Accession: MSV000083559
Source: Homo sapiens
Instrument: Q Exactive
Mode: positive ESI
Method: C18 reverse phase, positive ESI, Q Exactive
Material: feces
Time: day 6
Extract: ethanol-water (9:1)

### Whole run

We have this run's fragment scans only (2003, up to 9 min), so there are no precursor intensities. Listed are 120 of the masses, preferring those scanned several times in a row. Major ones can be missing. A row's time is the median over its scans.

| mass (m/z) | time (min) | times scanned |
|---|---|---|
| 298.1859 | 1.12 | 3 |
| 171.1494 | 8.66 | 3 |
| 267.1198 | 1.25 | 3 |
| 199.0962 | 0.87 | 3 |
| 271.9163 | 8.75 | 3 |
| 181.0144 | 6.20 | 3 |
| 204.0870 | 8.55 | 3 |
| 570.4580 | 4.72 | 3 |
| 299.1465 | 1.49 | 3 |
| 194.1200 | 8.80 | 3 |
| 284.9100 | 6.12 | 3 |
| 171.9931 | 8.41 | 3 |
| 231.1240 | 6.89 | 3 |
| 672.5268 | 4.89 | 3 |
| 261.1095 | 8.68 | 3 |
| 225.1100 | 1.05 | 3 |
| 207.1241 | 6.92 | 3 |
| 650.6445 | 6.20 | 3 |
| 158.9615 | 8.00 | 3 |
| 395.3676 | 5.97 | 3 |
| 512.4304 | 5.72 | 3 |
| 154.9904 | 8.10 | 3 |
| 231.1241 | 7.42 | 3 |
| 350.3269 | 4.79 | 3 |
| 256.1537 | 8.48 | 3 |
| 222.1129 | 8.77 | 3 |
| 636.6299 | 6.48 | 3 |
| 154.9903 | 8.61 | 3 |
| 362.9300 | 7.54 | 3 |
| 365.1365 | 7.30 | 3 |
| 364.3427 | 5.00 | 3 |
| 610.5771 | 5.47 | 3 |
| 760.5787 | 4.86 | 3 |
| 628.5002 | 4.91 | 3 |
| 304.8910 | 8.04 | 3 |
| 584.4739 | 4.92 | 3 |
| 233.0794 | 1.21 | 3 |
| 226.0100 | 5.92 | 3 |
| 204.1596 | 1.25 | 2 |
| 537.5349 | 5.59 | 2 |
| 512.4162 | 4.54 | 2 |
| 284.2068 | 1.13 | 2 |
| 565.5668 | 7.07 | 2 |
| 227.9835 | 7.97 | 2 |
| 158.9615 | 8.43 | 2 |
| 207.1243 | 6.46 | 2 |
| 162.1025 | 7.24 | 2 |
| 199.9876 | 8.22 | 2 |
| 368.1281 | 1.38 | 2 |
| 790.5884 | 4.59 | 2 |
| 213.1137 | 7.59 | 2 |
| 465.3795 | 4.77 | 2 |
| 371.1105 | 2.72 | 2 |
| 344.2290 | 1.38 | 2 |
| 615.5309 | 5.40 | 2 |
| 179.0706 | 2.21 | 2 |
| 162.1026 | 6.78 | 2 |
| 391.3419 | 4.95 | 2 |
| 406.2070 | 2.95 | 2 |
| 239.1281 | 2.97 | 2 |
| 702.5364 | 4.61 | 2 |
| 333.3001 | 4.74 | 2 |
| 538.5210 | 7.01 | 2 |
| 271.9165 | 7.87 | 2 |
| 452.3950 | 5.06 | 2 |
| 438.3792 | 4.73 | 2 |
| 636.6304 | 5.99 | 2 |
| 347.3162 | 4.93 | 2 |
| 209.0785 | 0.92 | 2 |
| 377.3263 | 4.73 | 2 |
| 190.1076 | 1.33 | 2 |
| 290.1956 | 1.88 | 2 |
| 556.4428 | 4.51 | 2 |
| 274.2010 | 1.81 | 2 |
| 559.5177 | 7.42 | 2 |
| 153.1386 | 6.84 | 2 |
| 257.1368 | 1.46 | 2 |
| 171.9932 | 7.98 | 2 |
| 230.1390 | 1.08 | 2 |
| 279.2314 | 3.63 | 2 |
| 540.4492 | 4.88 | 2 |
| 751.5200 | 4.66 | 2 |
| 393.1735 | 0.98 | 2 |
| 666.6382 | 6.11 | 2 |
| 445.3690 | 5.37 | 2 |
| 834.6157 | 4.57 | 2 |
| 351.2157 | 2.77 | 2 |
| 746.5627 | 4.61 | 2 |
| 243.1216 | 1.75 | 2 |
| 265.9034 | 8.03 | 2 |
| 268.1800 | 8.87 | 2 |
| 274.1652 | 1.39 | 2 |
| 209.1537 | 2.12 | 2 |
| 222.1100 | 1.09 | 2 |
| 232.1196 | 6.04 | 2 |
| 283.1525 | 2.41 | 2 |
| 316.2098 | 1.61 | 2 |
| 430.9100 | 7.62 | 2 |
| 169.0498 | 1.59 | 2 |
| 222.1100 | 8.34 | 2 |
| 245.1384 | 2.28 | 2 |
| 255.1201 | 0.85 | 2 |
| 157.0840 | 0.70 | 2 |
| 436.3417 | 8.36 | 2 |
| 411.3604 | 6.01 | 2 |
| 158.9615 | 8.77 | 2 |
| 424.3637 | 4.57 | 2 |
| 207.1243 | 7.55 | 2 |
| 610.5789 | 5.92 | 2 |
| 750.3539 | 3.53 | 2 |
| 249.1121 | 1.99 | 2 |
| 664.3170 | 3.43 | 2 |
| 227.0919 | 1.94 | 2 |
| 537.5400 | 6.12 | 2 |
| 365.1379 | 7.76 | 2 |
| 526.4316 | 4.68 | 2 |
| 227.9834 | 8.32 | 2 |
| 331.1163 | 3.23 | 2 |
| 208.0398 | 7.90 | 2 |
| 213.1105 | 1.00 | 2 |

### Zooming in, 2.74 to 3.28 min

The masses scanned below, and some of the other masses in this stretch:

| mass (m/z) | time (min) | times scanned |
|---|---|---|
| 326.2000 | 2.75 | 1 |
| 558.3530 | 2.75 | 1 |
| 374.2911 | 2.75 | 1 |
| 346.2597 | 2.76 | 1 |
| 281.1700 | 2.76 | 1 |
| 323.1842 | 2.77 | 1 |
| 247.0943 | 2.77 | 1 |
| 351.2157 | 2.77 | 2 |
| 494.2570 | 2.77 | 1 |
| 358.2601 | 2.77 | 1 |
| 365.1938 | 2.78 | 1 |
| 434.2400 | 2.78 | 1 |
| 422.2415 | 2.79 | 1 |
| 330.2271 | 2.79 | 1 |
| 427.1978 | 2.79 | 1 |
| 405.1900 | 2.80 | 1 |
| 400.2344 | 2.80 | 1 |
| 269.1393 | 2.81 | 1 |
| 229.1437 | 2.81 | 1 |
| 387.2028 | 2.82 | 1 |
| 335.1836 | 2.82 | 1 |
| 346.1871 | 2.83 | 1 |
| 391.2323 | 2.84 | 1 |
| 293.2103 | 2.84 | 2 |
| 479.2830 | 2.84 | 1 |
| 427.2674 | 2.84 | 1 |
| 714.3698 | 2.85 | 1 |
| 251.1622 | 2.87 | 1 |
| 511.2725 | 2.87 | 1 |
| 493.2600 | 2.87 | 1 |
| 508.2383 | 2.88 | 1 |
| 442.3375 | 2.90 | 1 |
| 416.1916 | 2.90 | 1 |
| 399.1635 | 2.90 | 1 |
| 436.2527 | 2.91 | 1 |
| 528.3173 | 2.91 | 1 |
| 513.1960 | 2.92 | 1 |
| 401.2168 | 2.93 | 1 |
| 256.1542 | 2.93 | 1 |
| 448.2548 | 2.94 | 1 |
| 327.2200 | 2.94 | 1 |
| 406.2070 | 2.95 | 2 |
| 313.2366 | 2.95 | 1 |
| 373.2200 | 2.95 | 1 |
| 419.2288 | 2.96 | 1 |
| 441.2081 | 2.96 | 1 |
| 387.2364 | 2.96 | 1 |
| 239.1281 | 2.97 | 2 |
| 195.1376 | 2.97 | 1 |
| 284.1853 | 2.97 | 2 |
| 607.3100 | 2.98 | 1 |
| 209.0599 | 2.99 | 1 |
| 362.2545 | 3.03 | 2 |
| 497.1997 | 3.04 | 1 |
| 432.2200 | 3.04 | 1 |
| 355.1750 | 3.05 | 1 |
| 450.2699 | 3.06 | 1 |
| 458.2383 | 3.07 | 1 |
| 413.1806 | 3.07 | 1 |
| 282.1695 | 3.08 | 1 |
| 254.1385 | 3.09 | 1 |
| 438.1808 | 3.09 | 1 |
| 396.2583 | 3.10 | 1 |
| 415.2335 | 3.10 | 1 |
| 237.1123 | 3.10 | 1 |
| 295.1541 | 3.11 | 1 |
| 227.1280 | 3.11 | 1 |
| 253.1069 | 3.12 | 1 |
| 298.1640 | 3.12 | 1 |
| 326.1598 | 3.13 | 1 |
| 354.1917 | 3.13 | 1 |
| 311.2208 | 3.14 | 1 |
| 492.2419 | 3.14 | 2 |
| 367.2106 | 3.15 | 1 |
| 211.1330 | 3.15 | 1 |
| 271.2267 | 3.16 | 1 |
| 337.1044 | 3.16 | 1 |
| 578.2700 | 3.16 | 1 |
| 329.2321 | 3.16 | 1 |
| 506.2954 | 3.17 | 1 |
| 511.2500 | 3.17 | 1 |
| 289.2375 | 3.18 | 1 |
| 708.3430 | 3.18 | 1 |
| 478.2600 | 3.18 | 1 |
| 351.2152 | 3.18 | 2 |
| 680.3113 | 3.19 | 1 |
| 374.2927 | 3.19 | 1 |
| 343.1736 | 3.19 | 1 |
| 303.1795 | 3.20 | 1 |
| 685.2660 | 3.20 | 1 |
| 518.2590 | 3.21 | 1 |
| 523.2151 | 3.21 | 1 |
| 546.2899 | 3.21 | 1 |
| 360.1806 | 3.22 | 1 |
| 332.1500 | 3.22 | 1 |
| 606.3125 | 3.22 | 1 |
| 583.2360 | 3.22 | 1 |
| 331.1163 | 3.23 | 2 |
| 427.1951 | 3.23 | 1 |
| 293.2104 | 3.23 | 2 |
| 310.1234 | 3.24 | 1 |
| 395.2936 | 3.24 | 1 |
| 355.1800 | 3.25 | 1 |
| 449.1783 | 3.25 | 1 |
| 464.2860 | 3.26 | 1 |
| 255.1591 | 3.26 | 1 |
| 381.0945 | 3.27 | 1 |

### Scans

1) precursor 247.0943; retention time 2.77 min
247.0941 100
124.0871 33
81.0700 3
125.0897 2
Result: Ion formula probably C12H16NaO4+. This scan alone may not settle the call.

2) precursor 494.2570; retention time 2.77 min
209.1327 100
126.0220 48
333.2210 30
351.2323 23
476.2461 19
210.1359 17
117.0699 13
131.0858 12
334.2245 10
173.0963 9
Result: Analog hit: a known compound | CC(CCC(=O)NCCS(=O)(=O)O)C1CCC2C3C=CC4CC(=O)CCC4(C)C3CC(O)C12C | [M+H]+ | delta -2.0157 | -H2. Likely C26H39NO6S, observed as [M+H]+. The scaffold is a hypothesis.
Assigned peaks:
117.0699 C9H9+
126.0220 C2H8NO3S+
131.0858 C10H11+
173.0963 C12H13O+
209.1327 C16H17+
333.2210 C24H29O+
351.2323 C24H31O2+
476.2461 C26H38NO5S+ (loss of H2O)

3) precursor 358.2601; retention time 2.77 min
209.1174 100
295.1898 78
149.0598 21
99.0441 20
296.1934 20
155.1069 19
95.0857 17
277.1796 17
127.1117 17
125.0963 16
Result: C19H36NO5+; most likely C19H32O5 as [M+NH4]+. No structure assigned. This scan alone may not settle the call.
Assigned peaks:
95.0857 C7H11+
99.0441 C5H7O2+
125.0963 C8H13O+
127.1117 C8H15O+
149.0598 C9H9O2+
155.1069 C9H15O2+
277.1796 C17H25O3+
295.1898 C17H27O4+

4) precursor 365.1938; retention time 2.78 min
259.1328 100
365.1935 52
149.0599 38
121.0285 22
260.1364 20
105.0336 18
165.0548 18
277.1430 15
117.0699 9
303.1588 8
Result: Fragments with one fitting formula: 117.0699 C9H9+. Ranked ion formulas (unconfirmed): C18H30NaO6+ 0.12.

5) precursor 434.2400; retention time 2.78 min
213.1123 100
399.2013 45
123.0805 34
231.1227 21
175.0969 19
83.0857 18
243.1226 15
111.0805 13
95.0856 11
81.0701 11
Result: C20H36NO9+; most likely C20H32O9 as [M+NH4]+. No structure assigned.
Assigned peaks:
81.0701 C6H9+
83.0857 C6H11+
95.0856 C7H11+
111.0805 C7H11O+
123.0805 C8H11O+
175.0969 C8H15O4+
213.1123 C11H17O4+
231.1227 C11H19O5+
243.1226 C12H19O5+
399.2013 C20H31O8+ (loss of H2O + NH3)

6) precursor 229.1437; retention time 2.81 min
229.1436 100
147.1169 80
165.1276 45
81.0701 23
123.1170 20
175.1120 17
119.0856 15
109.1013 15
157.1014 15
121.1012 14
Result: Tentative: FA 12:2;O2 (C12H20O4, [M+H]+). The places of the oxygens and of any double bond are not determined.
Assigned peaks:
81.0701 C6H9+
109.1013 C8H13+
119.0856 C9H11+
121.1012 C9H13+
123.1170 C9H15+
147.1169 C11H15+
157.1014 C12H13+
165.1276 C11H17O+ (loss of CH2O2 + H2O)
175.1120 C12H15O+ (loss of 3 H2O)
229.1436 C12H21O4+ (precursor)

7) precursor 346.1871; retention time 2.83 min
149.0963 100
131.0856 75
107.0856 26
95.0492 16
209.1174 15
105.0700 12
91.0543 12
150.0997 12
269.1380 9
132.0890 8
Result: C16H28NO7+; most likely C16H24O7 as [M+NH4]+. No structure assigned.
Assigned peaks:
91.0543 C7H7+
95.0492 C6H7O+
105.0700 C8H9+
107.0856 C8H11+
131.0856 C10H11+
149.0963 C10H13O+
209.1174 C12H17O3+
269.1380 C14H21O5+ (loss of C2H7NO2)

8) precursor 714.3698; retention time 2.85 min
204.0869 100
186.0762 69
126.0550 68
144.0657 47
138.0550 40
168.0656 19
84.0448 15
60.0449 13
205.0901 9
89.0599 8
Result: Composition C35H56NO14+; not identified further.
Assigned peaks:
60.0449 C2H6NO+
84.0448 C4H6NO+
89.0599 C4H9O2+
126.0550 C6H8NO2+
138.0550 C7H8NO2+
144.0657 C6H10NO3+
168.0656 C8H10NO3+
186.0762 C8H12NO4+
204.0869 C8H14NO5+

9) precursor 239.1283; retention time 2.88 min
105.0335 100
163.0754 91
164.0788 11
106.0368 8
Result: C13H19O4+; most likely C13H18O4 as [M+H]+. No structure assigned.
Assigned peaks:
105.0335 C7H5O+
163.0754 C10H11O2+ (loss of C3H8O2)

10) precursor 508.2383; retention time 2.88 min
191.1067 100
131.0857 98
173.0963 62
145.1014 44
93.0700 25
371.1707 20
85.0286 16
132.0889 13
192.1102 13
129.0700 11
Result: C22H38NO12+; most likely C22H34O12 as [M+NH4]+. No structure assigned.
Assigned peaks:
85.0286 C4H5O2+
93.0700 C7H9+
129.0700 C10H9+
131.0857 C10H11+
145.1014 C11H13+
173.0963 C12H13O+
191.1067 C12H15O2+
371.1707 C18H27O8+

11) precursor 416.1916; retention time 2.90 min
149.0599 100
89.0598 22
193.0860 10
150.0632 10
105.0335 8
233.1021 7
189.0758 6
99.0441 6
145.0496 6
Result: C19H30NO9+; most likely C19H26O9 as [M+NH4]+. No structure assigned.
Assigned peaks:
89.0598 C4H9O2+
99.0441 C5H7O2+
105.0335 C7H5O+
145.0496 C6H9O4+
149.0599 C9H9O2+
189.0758 C8H13O5+
193.0860 C11H13O3+
233.1021 C10H17O6+
Structure candidates for C19H26O9 [M+NH4]+, most likely first:
O=C(CCC(=O)OCCOCCOC(=O)c1ccccc1)OCCOCCO (in silico): 0.21
not listed: 0.79

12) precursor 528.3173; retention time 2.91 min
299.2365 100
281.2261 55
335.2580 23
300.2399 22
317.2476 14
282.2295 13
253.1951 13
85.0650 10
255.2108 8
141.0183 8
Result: C27H46NO9+; most likely C27H42O9 as [M+NH4]+. No structure assigned. Class: Steroids and steroid derivatives.
Assigned peaks:
85.0650 C5H9O+
141.0183 C6H5O4+
253.1951 C19H25+
255.2108 C19H27+
281.2261 C21H29+
299.2365 C21H31O+
317.2476 C21H33O2+
335.2580 C21H35O3+

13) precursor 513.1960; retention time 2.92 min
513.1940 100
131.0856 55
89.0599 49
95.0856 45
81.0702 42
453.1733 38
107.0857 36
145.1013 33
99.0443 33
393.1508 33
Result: C22H34NaO12+; most likely C22H34O12 as [M+Na]+. No structure assigned. This ion alone may not settle the call.
Assigned peaks:
81.0702 C6H9+
89.0599 C4H9O2+
95.0856 C7H11+
99.0443 C5H7O2+
107.0857 C8H11+
131.0856 C10H11+
145.1013 C11H13+
393.1508 C18H26NaO8+
453.1733 C20H30NaO10+ (loss of C2H4O2)
513.1940 C22H34NaO12+ (precursor)

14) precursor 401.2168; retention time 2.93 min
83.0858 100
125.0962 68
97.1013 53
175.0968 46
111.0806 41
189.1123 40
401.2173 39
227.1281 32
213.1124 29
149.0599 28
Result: Ion formula probably C20H33O8+.
Assigned peaks:
83.0858 C6H11+
97.1013 C7H13+
111.0806 C7H11O+
125.0962 C8H13O+
149.0599 C9H9O2+
175.0968 C8H15O4+
189.1123 C9H17O4+
213.1124 C11H17O4+
227.1281 C12H19O4+
401.2173 C20H33O8+ (precursor)

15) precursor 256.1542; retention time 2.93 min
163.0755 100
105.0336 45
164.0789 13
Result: Comes out with scan 9, and the two masses fit one molecule, C13H18O4, as [M+H]+ there and [M+NH4]+ here. The ion is then C13H22NO4+.
Assigned peaks:
105.0336 C7H5O+
163.0755 C10H11O2+
Structure candidates for C13H18O4 [M+NH4]+, most likely first:
1-(1-hydroxypropan-2-yloxy)propan-2-yl benzoate, CC(CO)OCC(C)OC(=O)c1ccccc1: 0.13
1-(2-hydroxypropoxy)propan-2-yl benzoate, CC(O)COCC(C)OC(=O)c1ccccc1: 0.10
2-(2-hydroxypropoxy)propyl benzoate, CC(O)COC(C)COC(=O)c1ccccc1: 0.08
2-(1-hydroxypropan-2-yloxy)propyl benzoate, CC(CO)OC(C)COC(=O)c1ccccc1: 0.05
not listed: 0.64

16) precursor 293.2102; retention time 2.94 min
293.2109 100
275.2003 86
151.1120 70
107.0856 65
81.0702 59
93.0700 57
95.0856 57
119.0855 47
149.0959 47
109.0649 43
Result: Composition C18H29O3+; not identified further.
Assigned peaks:
81.0702 C6H9+
93.0700 C7H9+
95.0856 C7H11+
107.0856 C8H11+
109.0649 C7H9O+
119.0855 C9H11+
149.0959 C10H13O+
151.1120 C10H15O+
275.2003 C18H27O2+ (loss of H2O)
293.2109 C18H29O3+ (precursor)

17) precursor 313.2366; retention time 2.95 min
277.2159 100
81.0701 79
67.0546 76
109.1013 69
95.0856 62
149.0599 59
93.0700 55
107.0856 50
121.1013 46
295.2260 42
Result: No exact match. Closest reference: FA 18:2;O ([M+H]+ 297.2424), shifted by +15.9949 (+O). Formula C18H32O4, [M+H]+. Reads as an extra oxygen (hydroxylated or oxidized form). The formula is firmer than the structure.
Assigned peaks:
67.0546 C5H7+
81.0701 C6H9+
93.0700 C7H9+
95.0856 C7H11+
107.0856 C8H11+
109.1013 C8H13+
121.1013 C9H13+
277.2159 C18H29O2+ (loss of 2 H2O)
295.2260 C18H31O3+ (loss of H2O)

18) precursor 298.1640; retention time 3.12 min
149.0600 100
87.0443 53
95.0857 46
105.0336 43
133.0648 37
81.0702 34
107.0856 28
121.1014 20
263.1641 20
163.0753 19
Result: C15H24NO5+; most likely C15H20O5 as [M+NH4]+. No structure assigned.
Assigned peaks:
81.0702 C6H9+
87.0443 C4H7O2+
95.0857 C7H11+
105.0336 C7H5O+
107.0856 C8H11+
121.1014 C9H13+
133.0648 C9H9O+
149.0600 C9H9O2+
163.0753 C10H11O2+

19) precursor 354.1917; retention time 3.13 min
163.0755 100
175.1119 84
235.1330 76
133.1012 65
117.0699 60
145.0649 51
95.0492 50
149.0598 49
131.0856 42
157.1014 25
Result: Composition C18H28NO6+; not identified further. This scan alone may not settle the call.
Assigned peaks:
95.0492 C6H7O+
117.0699 C9H9+
131.0856 C10H11+
133.1012 C10H13+
145.0649 C10H9O+
149.0598 C9H9O2+
157.1014 C12H13+
163.0755 C10H11O2+
175.1119 C12H15O+
235.1330 C14H19O3+

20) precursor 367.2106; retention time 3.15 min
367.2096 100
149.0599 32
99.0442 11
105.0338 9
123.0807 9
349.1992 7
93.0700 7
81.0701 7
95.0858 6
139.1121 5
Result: Losses from the precursor: H2O to 349.1992. Ranked ion formulas (unconfirmed): C20H31O6+ 0.81. Under C20H31O6+: assigned product ions: 149.0599 C9H9O2+, 139.1121 C9H15O+, 123.0807 C8H11O+, 105.0338 C7H5O+, 99.0442 C5H7O2+, 95.0858 C7H11+, 93.0700 C7H9+, 81.0701 C6H9+.

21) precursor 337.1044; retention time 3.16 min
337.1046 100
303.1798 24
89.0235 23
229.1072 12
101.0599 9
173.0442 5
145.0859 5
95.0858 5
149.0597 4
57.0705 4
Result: Ion formula probably C15H22KO6+. This scan alone may not settle the call.
Assigned peaks:
57.0705 C4H9+
89.0235 C3H5O3+
95.0858 C7H11+
101.0599 C5H9O2+
145.0859 C7H13O3+
149.0597 C9H9O2+
173.0442 C7H9O5+
229.1072 C11H17O5+
337.1046 C15H22KO6+ (precursor)

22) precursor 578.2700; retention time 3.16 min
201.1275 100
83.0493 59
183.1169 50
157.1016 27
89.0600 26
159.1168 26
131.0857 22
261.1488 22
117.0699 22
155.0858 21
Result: Fragments with one fitting formula: 159.1168 C12H15+, 157.1016 C12H13+, 155.0858 C12H11+, 131.0857 C10H11+, 117.0699 C9H9+, 89.0600 C4H9O2+, 83.0493 C5H7O+.

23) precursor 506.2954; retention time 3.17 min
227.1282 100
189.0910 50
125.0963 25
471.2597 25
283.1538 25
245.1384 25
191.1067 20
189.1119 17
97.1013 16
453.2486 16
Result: C24H44NO10+; most likely C24H40O10 as [M+NH4]+. No structure assigned.
Assigned peaks:
97.1013 C7H13+
125.0963 C8H13O+
189.0910 C12H13O2+
189.1119 C9H17O4+
191.1067 C12H15O2+
227.1282 C12H19O4+
245.1384 C12H21O5+
283.1538 C15H23O5+
453.2486 C24H37O8+ (loss of 2 H2O + NH3)
471.2597 C24H39O9+ (loss of H2O + NH3)

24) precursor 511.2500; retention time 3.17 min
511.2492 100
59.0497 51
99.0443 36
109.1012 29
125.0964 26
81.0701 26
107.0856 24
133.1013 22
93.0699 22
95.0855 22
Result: Comes out with scan 23, and together they fit one molecule, C24H40O10, as [M+NH4]+ there and [M+Na]+ here. That would make the ion C24H40NaO10+.
Assigned peaks:
59.0497 C3H7O+
81.0701 C6H9+
93.0699 C7H9+
95.0855 C7H11+
99.0443 C5H7O2+
107.0856 C8H11+
109.1012 C8H13+
125.0964 C8H13O+
133.1013 C10H13+
511.2492 C24H40NaO10+ (precursor)

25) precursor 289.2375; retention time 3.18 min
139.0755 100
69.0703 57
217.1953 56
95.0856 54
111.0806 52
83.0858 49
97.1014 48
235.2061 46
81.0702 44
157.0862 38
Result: C16H33O4+; most likely C16H32O4 as [M+H]+. No structure assigned.
Assigned peaks:
69.0703 C5H9+
81.0702 C6H9+
83.0858 C6H11+
95.0856 C7H11+
97.1014 C7H13+
111.0806 C7H11O+
139.0755 C8H11O2+
157.0862 C8H13O3+
217.1953 C16H25+
235.2061 C16H27O+ (loss of 3 H2O)
Structure candidates for C16H32O4 [M+H]+, most likely first:
10,16-dihydroxyhexadecanoic acid, O=C(O)CCCCCCCCC(O)CCCCCCO: 0.13
9,16-dihydroxy-palmitic acid, O=C(O)CCCCCCCC(O)CCCCCCCO: 0.05
11,16-dihydroxyhexadecanoic acid, O=C(O)CCCCCCCCCC(O)CCCCCO: 0.03
not listed: 0.79

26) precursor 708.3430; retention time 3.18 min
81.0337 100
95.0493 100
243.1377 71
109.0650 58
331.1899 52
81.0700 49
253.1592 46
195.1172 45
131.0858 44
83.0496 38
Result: C32H54NO16+; most likely C32H50O16 as [M+NH4]+. No structure assigned.
Assigned peaks:
81.0337 C5H5O+
81.0700 C6H9+
83.0496 C5H7O+
95.0493 C6H7O+
109.0650 C7H9O+
131.0858 C10H11+
195.1172 C15H15+
243.1377 C16H19O2+
253.1592 C18H21O+
331.1899 C20H27O4+

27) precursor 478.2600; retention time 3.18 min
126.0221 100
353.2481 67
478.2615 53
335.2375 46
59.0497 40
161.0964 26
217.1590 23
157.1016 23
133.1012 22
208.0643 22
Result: C26H40NO5S+; most likely C26H39NO5S as [M+H]+. No structure assigned. Class: Steroids and steroid derivatives. This scan alone may not settle the call.
Assigned peaks:
59.0497 C3H7O+
126.0221 C2H8NO3S+
133.1012 C10H13+
157.1016 C12H13+
161.0964 C11H13O+
208.0643 C7H14NO4S+
217.1590 C15H21O+
335.2375 C24H31O+
353.2481 C24H33O2+
478.2615 C26H40NO5S+ (precursor)
Structure candidates, most likely first:
CC(CCC(=O)NCCS(=O)(=O)O)C1CCC2C3C=CC4=CC(=O)CCC4(C)C3CCC12C as [M+H]+ (in silico): 0.13
CC(CCC(=O)NCCS(=O)(=O)O)C1CCC2C3C(O)CC4=CC(=O)CCC4(C)C3CCC12C as [M+H-H2O]+: 0.04
not listed: 0.83

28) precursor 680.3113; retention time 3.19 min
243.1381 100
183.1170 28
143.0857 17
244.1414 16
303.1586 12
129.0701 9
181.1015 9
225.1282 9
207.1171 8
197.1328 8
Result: Fragments with one fitting formula: 143.0857 C11H11+, 129.0701 C10H9+.

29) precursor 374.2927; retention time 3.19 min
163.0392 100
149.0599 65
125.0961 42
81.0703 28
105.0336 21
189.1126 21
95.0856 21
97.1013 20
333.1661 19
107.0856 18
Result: Fragments with one fitting formula: 107.0856 C8H11+, 97.1013 C7H13+, 95.0856 C7H11+, 81.0703 C6H9+.

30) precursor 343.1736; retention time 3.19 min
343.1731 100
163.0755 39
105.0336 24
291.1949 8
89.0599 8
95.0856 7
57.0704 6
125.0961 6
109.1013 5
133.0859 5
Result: Fragments with one fitting formula: 125.0961 C8H13O+, 109.1013 C8H13+, 95.0856 C7H11+, 89.0599 C4H9O2+, 57.0704 C4H9+. Ranked ion formulas (unconfirmed): C17H27O7+ 0.11.

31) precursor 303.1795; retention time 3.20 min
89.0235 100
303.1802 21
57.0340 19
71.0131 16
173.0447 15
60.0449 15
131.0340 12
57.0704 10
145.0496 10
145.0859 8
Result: C15H27O6+; most likely C15H26O6 as [M+H]+. No structure assigned.
Assigned peaks:
57.0340 C3H5O+
57.0704 C4H9+
71.0131 C3H3O2+
89.0235 C3H5O3+
131.0340 C5H7O4+
145.0496 C6H9O4+
145.0859 C7H13O3+
173.0447 C7H9O5+
303.1802 C15H27O6+ (precursor)

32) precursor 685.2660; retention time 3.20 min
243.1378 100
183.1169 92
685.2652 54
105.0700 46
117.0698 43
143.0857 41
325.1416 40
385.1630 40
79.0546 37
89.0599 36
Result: Fragments with one fitting formula: 143.0857 C11H11+, 117.0698 C9H9+, 105.0700 C8H9+, 89.0599 C4H9O2+, 79.0546 C6H7+.

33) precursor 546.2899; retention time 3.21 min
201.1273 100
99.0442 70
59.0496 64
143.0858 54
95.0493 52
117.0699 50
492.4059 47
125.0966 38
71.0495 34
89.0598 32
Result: Ranked ion formulas (unconfirmed): C26H44NO11+ 0.56. The first would be C26H40O11 as [M+NH4]+. Under C26H44NO11+: fragments: 201.1273 C14H17O+, 143.0858 C11H11+, 125.0966 C8H13O+, 117.0699 C9H9+, 99.0442 C5H7O2+, 95.0493 C6H7O+, 89.0598 C4H9O2+, 71.0495 C4H7O+, 59.0496 C3H7O+.

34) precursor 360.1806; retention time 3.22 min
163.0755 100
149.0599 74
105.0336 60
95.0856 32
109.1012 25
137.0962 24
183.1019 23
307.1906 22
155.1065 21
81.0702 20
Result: Ion formula probably C20H26NO5+.
Assigned peaks:
81.0702 C6H9+
95.0856 C7H11+
105.0336 C7H5O+
109.1012 C8H13+
137.0962 C9H13O+
149.0599 C9H9O2+
155.1065 C9H15O2+
163.0755 C10H11O2+
183.1019 C10H15O3+

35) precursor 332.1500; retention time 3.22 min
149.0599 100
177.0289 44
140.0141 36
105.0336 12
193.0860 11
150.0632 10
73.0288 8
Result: Ion formula probably C18H22NO5+.
Assigned peaks:
73.0288 C3H5O2+
105.0336 C7H5O+
149.0599 C9H9O2+
193.0860 C11H13O3+

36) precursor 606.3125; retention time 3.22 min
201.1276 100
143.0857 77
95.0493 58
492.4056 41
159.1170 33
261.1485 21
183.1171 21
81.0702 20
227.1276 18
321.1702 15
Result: Ranked ion formulas (unconfirmed): C28H48NO13+ 0.59. The first would be C28H44O13 as [M+NH4]+. Under C28H48NO13+: fragment formulas: 321.1702 C18H25O5+, 261.1485 C16H21O3+, 227.1276 C12H19O4+, 201.1276 C14H17O+, 183.1171 C14H15+, 159.1170 C12H15+, 143.0857 C11H11+, 95.0493 C6H7O+, 81.0702 C6H9+.

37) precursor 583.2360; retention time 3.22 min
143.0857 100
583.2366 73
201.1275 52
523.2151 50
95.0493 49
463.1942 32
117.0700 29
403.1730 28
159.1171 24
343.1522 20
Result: Ion formula probably C26H40NaO13+.
Assigned peaks:
95.0493 C6H7O+
117.0700 C9H9+
143.0857 C11H11+
159.1171 C12H15+
201.1275 C14H17O+
343.1522 C18H24NaO5+
403.1730 C20H28NaO7+
463.1942 C22H32NaO9+
523.2151 C24H36NaO11+ (loss of C2H4O2)
583.2366 C26H40NaO13+ (precursor)

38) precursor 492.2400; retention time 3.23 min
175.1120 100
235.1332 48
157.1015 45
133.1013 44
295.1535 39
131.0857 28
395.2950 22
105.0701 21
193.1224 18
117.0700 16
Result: Fragments with one fitting formula: 157.1015 C12H13+, 133.1013 C10H13+, 131.0857 C10H11+, 117.0700 C9H9+, 105.0701 C8H9+.

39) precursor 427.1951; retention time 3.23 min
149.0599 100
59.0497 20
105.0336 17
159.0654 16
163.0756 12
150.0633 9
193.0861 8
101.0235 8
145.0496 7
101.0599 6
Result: Ion formula probably C21H31O9+. This ion alone may not settle the call.
Assigned peaks:
59.0497 C3H7O+
101.0235 C4H5O3+
101.0599 C5H9O2+
105.0336 C7H5O+
145.0496 C6H9O4+
149.0599 C9H9O2+
159.0654 C7H11O4+
163.0756 C10H11O2+
193.0861 C11H13O3+

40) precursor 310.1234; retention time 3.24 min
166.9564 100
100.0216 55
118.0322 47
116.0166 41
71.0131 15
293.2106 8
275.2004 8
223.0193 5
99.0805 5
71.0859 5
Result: C12H25NO4PS+; most likely C12H24NO4PS as [M+H]+. No structure assigned. This scan alone may not settle the call.
Assigned peaks:
71.0859 C5H11+
99.0805 C6H11O+
100.0216 C4H6NS+
116.0166 C4H6NOS+
118.0322 C4H8NOS+
166.9564 C3H4O4PS+
223.0193 C7H12O4PS+ (loss of C5H13N)

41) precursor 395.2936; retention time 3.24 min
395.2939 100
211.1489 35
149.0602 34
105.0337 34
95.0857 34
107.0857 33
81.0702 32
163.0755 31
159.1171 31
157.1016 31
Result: Ion formula probably C27H39O2+.
Assigned peaks:
81.0702 C6H9+
95.0857 C7H11+
105.0337 C7H5O+
107.0857 C8H11+
149.0602 C9H9O2+
157.1016 C12H13+
159.1171 C12H15+
163.0755 C10H11O2+
211.1489 C16H19+
395.2939 C27H39O2+ (precursor)

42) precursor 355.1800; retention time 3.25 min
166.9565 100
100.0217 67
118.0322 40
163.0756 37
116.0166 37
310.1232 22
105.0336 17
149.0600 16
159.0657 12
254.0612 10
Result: Losses from the precursor: C2H7N to 310.1232.

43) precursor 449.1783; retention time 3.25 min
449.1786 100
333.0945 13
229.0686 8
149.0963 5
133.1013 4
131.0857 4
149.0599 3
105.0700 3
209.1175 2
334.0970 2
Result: C21H30NaO9+; most likely C21H30O9 as [M+Na]+. No structure assigned. This ion alone may not settle the call.
Assigned peaks:
105.0700 C8H9+
131.0857 C10H11+
133.1013 C10H13+
149.0599 C9H9O2+
149.0963 C10H13O+
209.1175 C12H17O3+
229.0686 C8H14NaO6+
333.0945 C15H18NaO7+
449.1786 C21H30NaO9+ (precursor)

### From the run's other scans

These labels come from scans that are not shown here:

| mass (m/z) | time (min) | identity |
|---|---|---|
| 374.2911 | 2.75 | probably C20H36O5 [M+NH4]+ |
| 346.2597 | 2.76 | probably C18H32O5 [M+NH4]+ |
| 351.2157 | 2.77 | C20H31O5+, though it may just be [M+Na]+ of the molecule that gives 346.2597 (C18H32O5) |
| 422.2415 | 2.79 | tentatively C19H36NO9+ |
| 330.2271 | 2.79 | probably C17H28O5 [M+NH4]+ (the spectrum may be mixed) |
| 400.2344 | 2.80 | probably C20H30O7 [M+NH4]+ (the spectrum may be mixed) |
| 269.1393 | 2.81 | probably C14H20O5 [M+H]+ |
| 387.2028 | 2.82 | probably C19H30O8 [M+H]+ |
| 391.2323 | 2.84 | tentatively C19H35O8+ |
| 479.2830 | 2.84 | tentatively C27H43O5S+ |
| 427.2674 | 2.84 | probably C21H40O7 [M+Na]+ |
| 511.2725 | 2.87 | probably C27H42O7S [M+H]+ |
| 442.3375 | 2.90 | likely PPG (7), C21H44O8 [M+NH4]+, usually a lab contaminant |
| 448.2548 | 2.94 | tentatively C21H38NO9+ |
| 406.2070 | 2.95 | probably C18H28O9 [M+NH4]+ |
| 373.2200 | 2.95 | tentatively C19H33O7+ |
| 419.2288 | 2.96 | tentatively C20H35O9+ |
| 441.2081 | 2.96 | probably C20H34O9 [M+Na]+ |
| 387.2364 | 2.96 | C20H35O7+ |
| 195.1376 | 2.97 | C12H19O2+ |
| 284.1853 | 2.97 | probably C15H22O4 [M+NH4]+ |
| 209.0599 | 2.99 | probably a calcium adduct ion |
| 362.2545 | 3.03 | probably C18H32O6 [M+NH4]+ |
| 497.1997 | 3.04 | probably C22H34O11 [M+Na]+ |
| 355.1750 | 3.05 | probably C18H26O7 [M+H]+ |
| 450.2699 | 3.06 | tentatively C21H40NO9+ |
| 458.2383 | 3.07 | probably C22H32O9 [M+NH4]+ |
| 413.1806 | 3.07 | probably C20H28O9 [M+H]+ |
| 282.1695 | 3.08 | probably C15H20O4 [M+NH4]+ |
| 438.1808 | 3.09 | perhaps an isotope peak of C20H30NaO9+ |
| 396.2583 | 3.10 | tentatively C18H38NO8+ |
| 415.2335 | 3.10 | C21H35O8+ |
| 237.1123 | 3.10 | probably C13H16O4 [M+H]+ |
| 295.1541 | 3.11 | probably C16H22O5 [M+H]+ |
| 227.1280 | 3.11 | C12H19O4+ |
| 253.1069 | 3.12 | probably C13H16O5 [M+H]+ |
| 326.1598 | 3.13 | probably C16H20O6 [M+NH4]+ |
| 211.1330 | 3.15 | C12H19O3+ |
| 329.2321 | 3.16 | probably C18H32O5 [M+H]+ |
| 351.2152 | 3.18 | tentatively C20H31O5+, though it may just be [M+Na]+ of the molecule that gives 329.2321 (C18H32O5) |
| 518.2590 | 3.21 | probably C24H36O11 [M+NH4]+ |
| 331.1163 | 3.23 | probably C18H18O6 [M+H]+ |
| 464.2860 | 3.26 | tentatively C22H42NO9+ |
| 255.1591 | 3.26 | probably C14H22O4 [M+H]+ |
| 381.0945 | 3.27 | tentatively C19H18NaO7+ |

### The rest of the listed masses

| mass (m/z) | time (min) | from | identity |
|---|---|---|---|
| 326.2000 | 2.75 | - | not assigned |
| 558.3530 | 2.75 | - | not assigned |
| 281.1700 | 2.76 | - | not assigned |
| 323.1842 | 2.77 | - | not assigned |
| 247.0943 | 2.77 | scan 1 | tentatively C12H16NaO4+ |
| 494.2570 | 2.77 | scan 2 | probably C26H39NO6S [M+H]+ |
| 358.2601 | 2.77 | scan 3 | probably C19H32O5 [M+NH4]+ |
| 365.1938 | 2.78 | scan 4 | not assigned |
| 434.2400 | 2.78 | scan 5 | probably C20H32O9 [M+NH4]+ |
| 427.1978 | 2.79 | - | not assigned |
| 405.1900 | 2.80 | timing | probably [M+Na]+ of the molecule that gives 400.2344 (C20H30O7) |
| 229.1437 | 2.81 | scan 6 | tentatively FA 12:2;O2 or an isomer, C12H20O4 [M+H]+ |
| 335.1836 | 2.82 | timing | probably [M+Na]+ of the molecule that gives 330.2271 (C17H28O5) |
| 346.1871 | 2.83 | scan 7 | probably C16H24O7 [M+NH4]+ |
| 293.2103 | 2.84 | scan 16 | C18H29O3+ |
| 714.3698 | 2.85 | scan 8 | C35H56NO14+ |
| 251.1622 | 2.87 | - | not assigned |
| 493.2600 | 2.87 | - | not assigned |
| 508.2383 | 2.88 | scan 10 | probably C22H34O12 [M+NH4]+ |
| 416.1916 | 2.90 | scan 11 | probably C19H26O9 [M+NH4]+ |
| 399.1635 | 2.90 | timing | probably [M+H]+ of the molecule that gives 416.1916 (C19H26O9) |
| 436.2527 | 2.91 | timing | probably [M+NH4]+ of the molecule that gives 441.2081 (C20H34O9) |
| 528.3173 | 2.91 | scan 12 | probably C27H42O9 [M+NH4]+ |
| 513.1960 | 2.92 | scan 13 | probably C22H34O12 [M+Na]+ |
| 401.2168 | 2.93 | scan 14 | tentatively C20H33O8+ |
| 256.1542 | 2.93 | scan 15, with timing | probably [M+NH4]+ of the molecule that gives 239.1281 (C13H18O4) |
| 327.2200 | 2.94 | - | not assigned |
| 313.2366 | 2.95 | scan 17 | probably C18H32O4 [M+H]+ |
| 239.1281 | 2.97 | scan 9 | probably C13H18O4 [M+H]+ |
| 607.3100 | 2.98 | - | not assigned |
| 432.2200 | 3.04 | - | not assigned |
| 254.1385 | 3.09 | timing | probably [M+NH4]+ of the molecule that gives 237.1123 (C13H16O4) |
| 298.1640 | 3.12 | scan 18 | probably C15H20O5 [M+NH4]+ |
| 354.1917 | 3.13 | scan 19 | probably C18H28NO6+ |
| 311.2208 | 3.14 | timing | probably [M+H-H2O]+ of the molecule that gives 329.2321 (C18H32O5) |
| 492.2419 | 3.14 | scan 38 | not assigned |
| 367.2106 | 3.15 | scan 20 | not assigned |
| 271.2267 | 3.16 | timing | probably [M+H-H2O]+ of the molecule that gives 289.2375 (C16H32O4) |
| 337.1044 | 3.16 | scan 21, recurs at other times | tentatively C15H22KO6+ (perhaps background, or a peak's tail) |
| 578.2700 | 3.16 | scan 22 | not assigned |
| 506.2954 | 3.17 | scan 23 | probably C24H40O10 [M+NH4]+ |
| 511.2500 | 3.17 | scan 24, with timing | probably [M+Na]+ of the molecule that gives 506.2954 (C24H40O10) |
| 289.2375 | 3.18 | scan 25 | probably C16H32O4 [M+H]+ |
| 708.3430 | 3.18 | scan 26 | probably C32H50O16 [M+NH4]+ |
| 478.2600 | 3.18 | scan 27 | probably C26H39NO5S [M+H]+ |
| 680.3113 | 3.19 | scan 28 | not assigned |
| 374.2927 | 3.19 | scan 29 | not assigned |
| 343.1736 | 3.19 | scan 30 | not assigned |
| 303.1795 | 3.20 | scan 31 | probably C15H26O6 [M+H]+ |
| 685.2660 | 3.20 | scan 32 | not assigned |
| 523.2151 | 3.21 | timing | probably [M+Na]+ of the molecule that gives 518.2590 (C24H36O11) |
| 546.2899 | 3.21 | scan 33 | not assigned |
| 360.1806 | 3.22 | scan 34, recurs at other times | tentatively C20H26NO5+ (perhaps background, or a peak's tail) |
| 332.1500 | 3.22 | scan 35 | tentatively C18H22NO5+ |
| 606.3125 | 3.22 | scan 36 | not assigned |
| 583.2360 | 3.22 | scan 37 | tentatively C26H40NaO13+ |
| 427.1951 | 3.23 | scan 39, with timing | probably [M+H]+ of the molecule that gives 449.1783 (C21H30O9) |
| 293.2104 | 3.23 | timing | probably [M+H-2H2O]+ of the molecule that gives 329.2321 (C18H32O5) |
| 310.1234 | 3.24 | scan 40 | probably C12H24NO4PS [M+H]+ |
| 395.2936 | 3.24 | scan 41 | tentatively C27H39O2+ |
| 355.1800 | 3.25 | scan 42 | not assigned |
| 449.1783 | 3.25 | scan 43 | probably C21H30O9 [M+Na]+ |

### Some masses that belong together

- At 2.79 min, 2 masses probably come from one molecule, C17H28O5: 330.2271 [M+NH4]+ and 335.1836 [M+Na]+.
- At 2.80 min, 2 masses probably come from one molecule, C20H30O7: 400.2344 [M+NH4]+ and 405.1900 [M+Na]+.
- At 2.90 min, 2 masses probably come from one molecule, C19H26O9: 416.1916 [M+NH4]+ and 399.1635 [M+H]+.
- At 2.96 min, 2 masses probably come from one molecule, C20H34O9: 441.2081 [M+Na]+ and 436.2527 [M+NH4]+.
- At 2.97 min, 2 masses probably come from one molecule, C13H18O4: 239.1281 [M+H]+ and 256.1542 [M+NH4]+.
- At 3.10 min, 2 masses probably come from one molecule, C13H16O4: 237.1123 [M+H]+ and 254.1385 [M+NH4]+.
- At 3.16 min, 3 masses probably come from one molecule, C18H32O5: 329.2321 [M+H]+, 311.2208 [M+H-H2O]+ and 293.2104 [M+H-2H2O]+.
- At 3.17 min, 2 masses probably come from one molecule, C24H40O10: 506.2954 [M+NH4]+ and 511.2500 [M+Na]+.
- At 3.18 min, 2 masses probably come from one molecule, C16H32O4: 289.2375 [M+H]+ and 271.2267 [M+H-H2O]+.
- At 3.21 min, 2 masses probably come from one molecule, C24H36O11: 518.2590 [M+NH4]+ and 523.2151 [M+Na]+.
- At 3.25 min, 2 masses probably come from one molecule, C21H30O9: 449.1783 [M+Na]+ and 427.1951 [M+H]+.